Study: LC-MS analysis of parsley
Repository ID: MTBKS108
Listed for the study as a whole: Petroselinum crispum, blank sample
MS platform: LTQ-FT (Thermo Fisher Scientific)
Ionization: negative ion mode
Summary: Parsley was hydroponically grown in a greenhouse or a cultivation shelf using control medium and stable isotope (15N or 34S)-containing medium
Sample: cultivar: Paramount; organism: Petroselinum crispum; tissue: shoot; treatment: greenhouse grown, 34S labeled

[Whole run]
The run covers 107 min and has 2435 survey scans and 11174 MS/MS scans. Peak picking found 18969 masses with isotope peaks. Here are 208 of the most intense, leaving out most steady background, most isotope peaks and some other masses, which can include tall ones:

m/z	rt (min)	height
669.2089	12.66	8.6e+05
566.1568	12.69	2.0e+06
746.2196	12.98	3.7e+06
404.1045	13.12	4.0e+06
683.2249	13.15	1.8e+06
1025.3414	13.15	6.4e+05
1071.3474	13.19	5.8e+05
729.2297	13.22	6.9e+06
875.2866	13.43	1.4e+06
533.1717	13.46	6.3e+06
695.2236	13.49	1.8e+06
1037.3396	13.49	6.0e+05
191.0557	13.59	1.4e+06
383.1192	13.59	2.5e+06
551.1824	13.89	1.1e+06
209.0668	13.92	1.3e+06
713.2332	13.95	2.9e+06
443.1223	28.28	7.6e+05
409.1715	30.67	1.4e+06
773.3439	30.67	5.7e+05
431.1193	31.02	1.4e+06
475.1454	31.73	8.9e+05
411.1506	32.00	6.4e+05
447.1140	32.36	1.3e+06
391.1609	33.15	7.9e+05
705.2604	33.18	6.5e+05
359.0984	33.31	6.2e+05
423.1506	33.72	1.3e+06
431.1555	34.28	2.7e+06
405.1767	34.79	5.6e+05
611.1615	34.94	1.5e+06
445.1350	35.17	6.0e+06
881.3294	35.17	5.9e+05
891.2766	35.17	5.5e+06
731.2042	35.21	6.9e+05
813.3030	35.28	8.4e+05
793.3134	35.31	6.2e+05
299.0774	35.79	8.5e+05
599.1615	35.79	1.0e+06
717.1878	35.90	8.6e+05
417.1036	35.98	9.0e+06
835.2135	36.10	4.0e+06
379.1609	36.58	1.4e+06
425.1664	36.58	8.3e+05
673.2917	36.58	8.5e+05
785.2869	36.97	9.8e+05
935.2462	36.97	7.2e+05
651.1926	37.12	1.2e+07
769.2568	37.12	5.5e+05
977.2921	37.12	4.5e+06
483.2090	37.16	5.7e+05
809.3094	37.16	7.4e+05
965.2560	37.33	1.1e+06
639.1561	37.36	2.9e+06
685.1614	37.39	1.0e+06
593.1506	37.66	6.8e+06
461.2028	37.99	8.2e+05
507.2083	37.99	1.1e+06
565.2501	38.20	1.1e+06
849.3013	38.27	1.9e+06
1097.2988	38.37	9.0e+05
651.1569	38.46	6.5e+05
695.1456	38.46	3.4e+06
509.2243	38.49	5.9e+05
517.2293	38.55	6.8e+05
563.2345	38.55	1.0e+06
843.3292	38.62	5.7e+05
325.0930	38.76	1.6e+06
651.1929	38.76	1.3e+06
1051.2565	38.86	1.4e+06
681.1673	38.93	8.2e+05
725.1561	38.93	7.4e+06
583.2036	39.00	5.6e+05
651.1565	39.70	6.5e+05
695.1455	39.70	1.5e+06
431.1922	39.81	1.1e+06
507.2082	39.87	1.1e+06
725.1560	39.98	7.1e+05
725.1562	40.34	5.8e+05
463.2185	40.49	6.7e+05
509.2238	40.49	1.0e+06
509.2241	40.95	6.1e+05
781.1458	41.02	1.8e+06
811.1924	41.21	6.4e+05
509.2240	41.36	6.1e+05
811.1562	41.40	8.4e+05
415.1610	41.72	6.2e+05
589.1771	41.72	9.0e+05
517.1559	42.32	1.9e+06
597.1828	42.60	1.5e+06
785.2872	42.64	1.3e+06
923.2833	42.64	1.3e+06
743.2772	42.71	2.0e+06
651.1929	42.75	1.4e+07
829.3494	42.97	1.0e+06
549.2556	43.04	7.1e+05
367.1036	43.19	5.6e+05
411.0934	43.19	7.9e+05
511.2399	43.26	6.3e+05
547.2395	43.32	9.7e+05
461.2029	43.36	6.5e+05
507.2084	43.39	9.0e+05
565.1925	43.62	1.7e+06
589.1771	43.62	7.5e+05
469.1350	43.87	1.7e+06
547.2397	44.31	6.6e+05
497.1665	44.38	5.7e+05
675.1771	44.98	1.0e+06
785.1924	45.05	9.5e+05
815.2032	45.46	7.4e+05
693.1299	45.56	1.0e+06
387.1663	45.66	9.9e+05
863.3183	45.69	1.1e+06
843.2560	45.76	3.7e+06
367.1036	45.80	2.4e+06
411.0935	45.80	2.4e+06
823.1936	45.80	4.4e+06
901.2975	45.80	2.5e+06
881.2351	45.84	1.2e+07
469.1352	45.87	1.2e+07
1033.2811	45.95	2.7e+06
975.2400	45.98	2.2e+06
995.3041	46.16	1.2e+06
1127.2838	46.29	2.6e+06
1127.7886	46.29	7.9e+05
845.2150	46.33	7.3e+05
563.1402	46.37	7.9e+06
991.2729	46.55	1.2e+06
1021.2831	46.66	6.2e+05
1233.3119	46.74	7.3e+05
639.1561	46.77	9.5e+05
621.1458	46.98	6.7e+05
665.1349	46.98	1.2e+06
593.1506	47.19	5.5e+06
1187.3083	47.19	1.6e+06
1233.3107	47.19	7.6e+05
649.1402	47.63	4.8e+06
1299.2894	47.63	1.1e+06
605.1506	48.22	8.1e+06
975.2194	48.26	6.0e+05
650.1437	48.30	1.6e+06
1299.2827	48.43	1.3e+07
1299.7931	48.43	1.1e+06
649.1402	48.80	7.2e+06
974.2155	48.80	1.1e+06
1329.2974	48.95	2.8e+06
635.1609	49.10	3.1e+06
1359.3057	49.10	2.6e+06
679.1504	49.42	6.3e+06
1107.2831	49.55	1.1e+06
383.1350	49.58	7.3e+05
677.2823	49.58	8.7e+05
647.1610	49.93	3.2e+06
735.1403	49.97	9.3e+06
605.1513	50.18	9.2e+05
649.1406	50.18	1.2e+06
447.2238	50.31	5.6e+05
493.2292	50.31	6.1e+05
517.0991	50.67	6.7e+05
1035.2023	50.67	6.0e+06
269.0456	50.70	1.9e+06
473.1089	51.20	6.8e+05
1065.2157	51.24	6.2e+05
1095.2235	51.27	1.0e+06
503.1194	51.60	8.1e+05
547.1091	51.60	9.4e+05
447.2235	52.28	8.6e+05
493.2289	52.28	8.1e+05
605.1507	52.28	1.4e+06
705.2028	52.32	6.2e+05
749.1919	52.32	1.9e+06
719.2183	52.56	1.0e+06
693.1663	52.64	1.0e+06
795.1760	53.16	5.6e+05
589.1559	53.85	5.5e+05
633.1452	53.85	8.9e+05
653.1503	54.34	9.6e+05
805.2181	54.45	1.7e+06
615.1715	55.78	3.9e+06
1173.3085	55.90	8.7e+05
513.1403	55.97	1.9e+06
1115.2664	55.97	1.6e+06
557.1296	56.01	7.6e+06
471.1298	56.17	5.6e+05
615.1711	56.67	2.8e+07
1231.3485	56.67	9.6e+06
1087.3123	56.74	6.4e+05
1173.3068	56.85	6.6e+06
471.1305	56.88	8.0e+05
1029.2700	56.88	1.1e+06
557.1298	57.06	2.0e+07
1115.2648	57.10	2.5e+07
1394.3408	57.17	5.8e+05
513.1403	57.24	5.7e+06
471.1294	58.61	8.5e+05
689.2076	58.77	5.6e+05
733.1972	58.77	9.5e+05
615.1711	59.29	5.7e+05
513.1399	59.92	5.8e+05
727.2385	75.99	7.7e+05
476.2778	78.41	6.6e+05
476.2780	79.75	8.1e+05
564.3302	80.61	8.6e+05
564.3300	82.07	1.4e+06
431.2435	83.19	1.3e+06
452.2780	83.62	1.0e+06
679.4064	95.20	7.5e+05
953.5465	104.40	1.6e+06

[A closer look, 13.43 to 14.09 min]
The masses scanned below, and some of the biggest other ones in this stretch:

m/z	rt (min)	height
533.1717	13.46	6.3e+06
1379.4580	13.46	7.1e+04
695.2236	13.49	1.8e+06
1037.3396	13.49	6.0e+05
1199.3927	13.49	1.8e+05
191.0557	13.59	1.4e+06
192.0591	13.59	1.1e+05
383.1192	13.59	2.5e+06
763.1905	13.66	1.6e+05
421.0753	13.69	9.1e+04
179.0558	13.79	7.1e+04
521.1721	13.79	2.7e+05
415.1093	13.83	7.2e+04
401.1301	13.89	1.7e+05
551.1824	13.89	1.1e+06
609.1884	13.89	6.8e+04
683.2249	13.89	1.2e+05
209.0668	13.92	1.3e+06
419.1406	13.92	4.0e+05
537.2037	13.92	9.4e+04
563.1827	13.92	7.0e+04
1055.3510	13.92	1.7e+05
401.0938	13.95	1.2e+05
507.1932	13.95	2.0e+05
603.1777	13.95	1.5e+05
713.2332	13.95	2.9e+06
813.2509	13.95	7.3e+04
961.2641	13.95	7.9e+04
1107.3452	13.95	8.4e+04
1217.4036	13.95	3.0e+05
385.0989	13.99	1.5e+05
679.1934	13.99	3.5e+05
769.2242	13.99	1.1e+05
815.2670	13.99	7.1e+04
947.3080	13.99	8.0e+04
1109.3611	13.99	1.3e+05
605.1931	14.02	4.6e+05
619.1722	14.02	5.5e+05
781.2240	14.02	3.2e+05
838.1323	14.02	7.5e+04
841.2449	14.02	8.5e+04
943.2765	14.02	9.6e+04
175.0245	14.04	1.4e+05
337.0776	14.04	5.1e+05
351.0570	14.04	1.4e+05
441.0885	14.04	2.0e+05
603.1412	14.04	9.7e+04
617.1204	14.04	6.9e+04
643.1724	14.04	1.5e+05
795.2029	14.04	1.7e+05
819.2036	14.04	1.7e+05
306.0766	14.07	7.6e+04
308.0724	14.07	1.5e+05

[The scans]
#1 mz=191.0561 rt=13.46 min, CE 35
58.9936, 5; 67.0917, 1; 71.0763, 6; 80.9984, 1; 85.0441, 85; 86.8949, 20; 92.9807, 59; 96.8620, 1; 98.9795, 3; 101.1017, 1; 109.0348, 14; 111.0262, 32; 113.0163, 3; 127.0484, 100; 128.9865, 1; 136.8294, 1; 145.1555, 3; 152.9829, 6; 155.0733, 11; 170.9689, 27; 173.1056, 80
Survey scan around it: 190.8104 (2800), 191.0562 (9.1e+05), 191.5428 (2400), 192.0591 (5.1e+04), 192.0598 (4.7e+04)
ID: Tentative composition C7H11O6-. A better scan would help confirm this. Some main peaks are unassigned, so the spectrum may be mixed.

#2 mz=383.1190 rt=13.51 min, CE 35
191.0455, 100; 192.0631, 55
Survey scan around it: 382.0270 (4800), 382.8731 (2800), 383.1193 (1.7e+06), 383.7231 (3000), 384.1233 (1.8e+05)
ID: Tentative composition C14H23O12-. A better scan would help confirm this. Some main peaks are unassigned, so the spectrum may be mixed.

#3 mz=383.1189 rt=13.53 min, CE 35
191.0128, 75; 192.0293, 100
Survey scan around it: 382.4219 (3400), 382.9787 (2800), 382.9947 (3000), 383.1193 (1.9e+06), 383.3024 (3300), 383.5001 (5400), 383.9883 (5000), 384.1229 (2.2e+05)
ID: Tentative composition C14H23O12-. A better scan would help confirm this.

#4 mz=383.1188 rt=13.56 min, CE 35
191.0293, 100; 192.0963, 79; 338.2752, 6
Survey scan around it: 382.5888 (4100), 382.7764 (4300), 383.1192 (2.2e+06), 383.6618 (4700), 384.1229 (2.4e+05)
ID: Tentative composition C14H23O12-. A better scan would help confirm this. Some main peaks are unassigned, so the spectrum may be mixed.

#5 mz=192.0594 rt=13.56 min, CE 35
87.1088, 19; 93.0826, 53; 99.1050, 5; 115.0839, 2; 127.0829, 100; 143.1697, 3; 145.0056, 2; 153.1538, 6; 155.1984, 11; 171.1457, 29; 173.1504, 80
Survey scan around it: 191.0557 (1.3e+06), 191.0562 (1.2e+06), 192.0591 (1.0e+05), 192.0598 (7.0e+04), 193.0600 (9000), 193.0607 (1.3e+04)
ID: Tentative composition C7H11O6-. The selected precursor is its M+1 isotope peak.

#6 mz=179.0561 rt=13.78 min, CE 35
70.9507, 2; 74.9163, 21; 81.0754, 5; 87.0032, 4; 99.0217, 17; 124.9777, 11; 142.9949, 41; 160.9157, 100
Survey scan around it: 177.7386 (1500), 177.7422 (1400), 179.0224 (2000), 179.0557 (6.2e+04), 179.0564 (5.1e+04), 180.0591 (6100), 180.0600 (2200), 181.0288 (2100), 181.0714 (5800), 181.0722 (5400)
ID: Tentative composition C6H11O6-. Some main peaks are unassigned, so the spectrum may be mixed.

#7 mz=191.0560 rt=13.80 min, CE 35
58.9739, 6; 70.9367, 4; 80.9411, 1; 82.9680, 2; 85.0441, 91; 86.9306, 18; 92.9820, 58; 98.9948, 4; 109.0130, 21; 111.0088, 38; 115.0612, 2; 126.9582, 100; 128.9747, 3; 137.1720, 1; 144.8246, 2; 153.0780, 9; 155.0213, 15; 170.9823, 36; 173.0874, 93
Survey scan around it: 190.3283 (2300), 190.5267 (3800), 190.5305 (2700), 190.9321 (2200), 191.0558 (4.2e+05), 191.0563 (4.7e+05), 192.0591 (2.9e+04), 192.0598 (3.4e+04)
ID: Tentative composition C7H11O6-. Some main peaks are unassigned, so the spectrum may be mixed. The spectrum may be mixed.

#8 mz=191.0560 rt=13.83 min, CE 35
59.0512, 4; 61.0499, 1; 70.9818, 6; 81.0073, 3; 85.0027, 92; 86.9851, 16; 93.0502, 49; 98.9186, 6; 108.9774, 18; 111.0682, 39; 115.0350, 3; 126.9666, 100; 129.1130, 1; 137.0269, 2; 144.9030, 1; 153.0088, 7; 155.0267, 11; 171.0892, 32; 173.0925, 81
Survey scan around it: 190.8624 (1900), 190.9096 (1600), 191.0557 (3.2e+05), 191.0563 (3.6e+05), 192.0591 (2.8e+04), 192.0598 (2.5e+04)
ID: Tentative composition C7H11O6-. Some main peaks are unassigned, so the spectrum may be mixed. The spectrum may be mixed.

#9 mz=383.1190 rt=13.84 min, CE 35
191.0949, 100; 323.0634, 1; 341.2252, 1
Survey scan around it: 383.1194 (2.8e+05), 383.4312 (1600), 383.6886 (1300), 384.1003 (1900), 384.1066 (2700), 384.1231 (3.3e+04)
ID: Tentative composition C14H23O12-. A better scan would help confirm this. Some main peaks are unassigned, so the spectrum may be mixed.

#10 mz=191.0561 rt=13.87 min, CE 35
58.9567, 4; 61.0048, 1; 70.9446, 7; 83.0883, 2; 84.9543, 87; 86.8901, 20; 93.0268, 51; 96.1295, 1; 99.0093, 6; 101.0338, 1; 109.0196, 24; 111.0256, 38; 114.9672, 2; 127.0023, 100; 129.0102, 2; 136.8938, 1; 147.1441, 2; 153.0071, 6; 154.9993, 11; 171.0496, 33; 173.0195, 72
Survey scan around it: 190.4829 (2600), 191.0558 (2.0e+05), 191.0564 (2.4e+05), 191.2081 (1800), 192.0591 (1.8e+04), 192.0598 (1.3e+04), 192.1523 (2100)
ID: Tentative composition C7H11O6-. A better scan would help confirm this. Some main peaks are unassigned, so the spectrum may be mixed. The spectrum may be mixed.

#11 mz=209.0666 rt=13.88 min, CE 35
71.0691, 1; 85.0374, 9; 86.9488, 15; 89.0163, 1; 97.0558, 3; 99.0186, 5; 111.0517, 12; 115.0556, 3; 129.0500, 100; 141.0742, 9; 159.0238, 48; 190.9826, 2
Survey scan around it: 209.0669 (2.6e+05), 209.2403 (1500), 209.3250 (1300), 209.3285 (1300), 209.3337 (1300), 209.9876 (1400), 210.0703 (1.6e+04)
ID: Ion formula C7H13O7-; adduct and structure open. A better scan would help confirm this. Some main peaks are unassigned, so the spectrum may be mixed.

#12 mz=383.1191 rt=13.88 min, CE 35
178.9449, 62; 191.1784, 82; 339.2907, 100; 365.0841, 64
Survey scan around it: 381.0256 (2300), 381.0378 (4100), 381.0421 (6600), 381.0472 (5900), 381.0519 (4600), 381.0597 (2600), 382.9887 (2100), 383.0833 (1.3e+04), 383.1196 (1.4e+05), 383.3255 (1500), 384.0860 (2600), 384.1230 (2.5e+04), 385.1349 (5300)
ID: Tentative composition C14H23O12-. Another ion of the same compound would help confirm this. Some main peaks are unassigned, so the spectrum may be mixed.

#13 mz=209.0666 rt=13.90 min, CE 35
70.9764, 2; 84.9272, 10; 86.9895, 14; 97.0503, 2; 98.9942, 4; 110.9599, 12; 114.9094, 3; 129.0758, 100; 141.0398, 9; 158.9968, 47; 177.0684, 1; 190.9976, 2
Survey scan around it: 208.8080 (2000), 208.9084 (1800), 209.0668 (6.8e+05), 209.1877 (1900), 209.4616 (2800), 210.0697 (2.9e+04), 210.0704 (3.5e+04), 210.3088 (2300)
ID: Ion formula C7H13O7-; adduct and structure open. A better scan would help confirm this.

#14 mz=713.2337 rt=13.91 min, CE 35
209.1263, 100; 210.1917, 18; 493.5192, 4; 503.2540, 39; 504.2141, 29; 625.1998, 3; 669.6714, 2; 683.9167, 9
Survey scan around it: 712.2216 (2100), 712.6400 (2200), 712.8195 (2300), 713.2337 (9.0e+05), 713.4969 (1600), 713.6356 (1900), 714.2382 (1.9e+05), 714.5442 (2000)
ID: Tentative formulas, best first: C38H37N2O12- 0.14.

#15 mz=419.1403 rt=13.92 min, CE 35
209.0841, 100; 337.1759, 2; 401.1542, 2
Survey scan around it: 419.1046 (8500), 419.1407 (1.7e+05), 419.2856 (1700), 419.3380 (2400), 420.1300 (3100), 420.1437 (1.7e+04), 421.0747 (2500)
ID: Ion formula C14H27O14-; adduct and structure open. Another ion of the same compound would help confirm this. Some main peaks are unassigned, so the spectrum may be mixed.

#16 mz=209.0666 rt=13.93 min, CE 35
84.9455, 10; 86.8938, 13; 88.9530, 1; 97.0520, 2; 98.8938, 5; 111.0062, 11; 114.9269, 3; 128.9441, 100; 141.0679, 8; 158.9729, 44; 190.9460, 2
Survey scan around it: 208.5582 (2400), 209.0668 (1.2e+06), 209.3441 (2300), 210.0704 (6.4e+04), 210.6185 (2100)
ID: Tentative composition C7H13O7-. Some main peaks are unassigned, so the spectrum may be mixed.

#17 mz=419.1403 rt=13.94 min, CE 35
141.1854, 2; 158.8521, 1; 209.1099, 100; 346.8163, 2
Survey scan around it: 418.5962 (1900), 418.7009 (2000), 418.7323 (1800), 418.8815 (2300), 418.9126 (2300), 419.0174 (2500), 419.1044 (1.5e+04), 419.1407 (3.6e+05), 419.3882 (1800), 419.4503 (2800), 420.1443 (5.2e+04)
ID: Ion formula C14H27O14-; adduct and structure open. Another ion of the same compound would help confirm this. Some main peaks are unassigned, so the spectrum may be mixed.

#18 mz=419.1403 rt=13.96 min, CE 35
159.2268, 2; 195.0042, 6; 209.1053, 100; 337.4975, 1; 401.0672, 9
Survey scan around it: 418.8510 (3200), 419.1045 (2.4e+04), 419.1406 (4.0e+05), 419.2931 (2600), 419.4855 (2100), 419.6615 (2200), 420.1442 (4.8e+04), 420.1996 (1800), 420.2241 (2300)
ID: Tentative composition C14H27O14-. Another ion of the same compound would help confirm this. Some main peaks are unassigned, so the spectrum may be mixed.

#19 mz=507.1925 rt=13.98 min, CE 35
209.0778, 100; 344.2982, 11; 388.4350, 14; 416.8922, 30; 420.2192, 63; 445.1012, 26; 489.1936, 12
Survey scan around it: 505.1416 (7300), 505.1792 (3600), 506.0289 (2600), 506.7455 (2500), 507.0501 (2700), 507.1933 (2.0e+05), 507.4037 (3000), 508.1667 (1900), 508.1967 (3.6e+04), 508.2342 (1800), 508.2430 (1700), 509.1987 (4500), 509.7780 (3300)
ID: Tentative formulas, best first: C29H29F2N2O2S- 0.27; C32H28FN2OS- 0.20.

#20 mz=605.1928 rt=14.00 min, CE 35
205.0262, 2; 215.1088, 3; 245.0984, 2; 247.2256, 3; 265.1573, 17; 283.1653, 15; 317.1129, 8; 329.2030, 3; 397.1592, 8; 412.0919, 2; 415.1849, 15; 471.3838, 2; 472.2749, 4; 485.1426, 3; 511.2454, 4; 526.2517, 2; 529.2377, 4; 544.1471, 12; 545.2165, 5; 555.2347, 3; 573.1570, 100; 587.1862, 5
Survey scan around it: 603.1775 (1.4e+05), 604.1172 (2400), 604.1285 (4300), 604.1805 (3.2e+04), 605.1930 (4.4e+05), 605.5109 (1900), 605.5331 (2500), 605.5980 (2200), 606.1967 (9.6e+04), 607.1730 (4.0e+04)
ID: No confident match or formula.

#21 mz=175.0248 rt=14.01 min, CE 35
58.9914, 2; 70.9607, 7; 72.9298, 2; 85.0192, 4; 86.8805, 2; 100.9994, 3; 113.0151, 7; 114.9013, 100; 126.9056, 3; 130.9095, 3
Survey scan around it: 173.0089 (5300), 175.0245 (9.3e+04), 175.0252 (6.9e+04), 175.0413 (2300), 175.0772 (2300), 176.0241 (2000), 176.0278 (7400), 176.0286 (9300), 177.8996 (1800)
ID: Tentative composition C6H7O6-. A better scan would help confirm this. Some main peaks are unassigned, so the spectrum may be mixed.

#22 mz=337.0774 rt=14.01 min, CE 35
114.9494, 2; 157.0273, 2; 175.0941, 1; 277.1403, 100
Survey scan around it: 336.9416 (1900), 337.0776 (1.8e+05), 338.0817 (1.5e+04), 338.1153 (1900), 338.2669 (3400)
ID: Ion formula C12H17O11-; adduct and structure open. A better scan would help confirm this. Some main peaks are unassigned, so the spectrum may be mixed.

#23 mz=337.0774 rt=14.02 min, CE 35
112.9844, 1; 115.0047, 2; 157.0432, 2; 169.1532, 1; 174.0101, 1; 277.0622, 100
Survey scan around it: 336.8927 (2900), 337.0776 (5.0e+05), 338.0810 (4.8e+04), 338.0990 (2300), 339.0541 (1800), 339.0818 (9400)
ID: Ion formula C12H17O11-; adduct and structure open. A better scan would help confirm this. Some main peaks are unassigned, so the spectrum may be mixed.

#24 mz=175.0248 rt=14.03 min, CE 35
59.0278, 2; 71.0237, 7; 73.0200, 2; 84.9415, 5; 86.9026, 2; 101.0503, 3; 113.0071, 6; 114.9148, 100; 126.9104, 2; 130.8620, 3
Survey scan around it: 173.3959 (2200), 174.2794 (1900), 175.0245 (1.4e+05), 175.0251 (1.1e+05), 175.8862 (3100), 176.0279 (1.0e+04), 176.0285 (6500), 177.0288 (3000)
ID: Likely inorganic or metal-containing ion. Confidence 0.80.

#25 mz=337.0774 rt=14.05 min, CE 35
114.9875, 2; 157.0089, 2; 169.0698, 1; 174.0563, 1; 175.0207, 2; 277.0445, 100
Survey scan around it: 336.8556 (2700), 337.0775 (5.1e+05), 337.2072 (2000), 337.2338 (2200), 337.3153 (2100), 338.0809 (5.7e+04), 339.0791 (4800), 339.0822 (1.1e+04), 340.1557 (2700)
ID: Ion formula C12H17O11-; adduct and structure open. A better scan would help confirm this. Some main peaks are unassigned, so the spectrum may be mixed.

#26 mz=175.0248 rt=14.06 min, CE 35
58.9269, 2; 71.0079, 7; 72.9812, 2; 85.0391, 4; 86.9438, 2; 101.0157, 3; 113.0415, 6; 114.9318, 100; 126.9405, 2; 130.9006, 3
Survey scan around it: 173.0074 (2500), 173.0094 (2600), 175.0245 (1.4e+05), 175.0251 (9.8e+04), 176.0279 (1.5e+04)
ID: Tentative composition C6H7O6-. A better scan would help confirm this. Some main peaks are unassigned, so the spectrum may be mixed.

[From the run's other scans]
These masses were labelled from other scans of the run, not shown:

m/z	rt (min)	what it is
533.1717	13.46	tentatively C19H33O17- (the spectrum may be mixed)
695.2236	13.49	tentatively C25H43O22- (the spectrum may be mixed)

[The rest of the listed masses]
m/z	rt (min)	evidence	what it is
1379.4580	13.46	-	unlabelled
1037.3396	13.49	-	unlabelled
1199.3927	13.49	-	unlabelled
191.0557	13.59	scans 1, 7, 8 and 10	tentatively C7H11O6- (the spectrum may be mixed)
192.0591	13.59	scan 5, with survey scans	probably an isotope peak of 191.0557
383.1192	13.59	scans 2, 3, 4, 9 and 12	tentatively C14H23O12- (the spectrum may be mixed)
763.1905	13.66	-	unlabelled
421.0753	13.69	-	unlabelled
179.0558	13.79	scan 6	tentatively C6H11O6- (the spectrum may be mixed)
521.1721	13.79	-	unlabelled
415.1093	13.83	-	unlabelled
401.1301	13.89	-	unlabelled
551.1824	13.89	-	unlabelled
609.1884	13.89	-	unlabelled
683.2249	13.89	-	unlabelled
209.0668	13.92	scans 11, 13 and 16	probably C7H13O7- (the spectrum may be mixed)
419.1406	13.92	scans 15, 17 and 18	probably C14H27O14- (the spectrum may be mixed)
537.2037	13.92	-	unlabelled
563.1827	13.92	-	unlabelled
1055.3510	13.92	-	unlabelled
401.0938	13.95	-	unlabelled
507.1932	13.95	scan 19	unlabelled
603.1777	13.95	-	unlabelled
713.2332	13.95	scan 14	unlabelled
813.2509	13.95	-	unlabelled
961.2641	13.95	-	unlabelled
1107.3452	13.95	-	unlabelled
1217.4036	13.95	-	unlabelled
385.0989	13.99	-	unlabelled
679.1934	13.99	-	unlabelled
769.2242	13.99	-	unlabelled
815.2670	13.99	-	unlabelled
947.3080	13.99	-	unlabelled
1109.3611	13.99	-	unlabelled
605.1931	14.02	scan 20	unlabelled
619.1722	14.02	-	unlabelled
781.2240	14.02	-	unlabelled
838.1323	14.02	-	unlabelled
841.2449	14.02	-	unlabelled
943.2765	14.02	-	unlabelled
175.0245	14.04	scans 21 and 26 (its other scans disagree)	tentatively C6H7O6- (the spectrum may be mixed)
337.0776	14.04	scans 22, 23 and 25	probably C12H17O11- (the spectrum may be mixed)
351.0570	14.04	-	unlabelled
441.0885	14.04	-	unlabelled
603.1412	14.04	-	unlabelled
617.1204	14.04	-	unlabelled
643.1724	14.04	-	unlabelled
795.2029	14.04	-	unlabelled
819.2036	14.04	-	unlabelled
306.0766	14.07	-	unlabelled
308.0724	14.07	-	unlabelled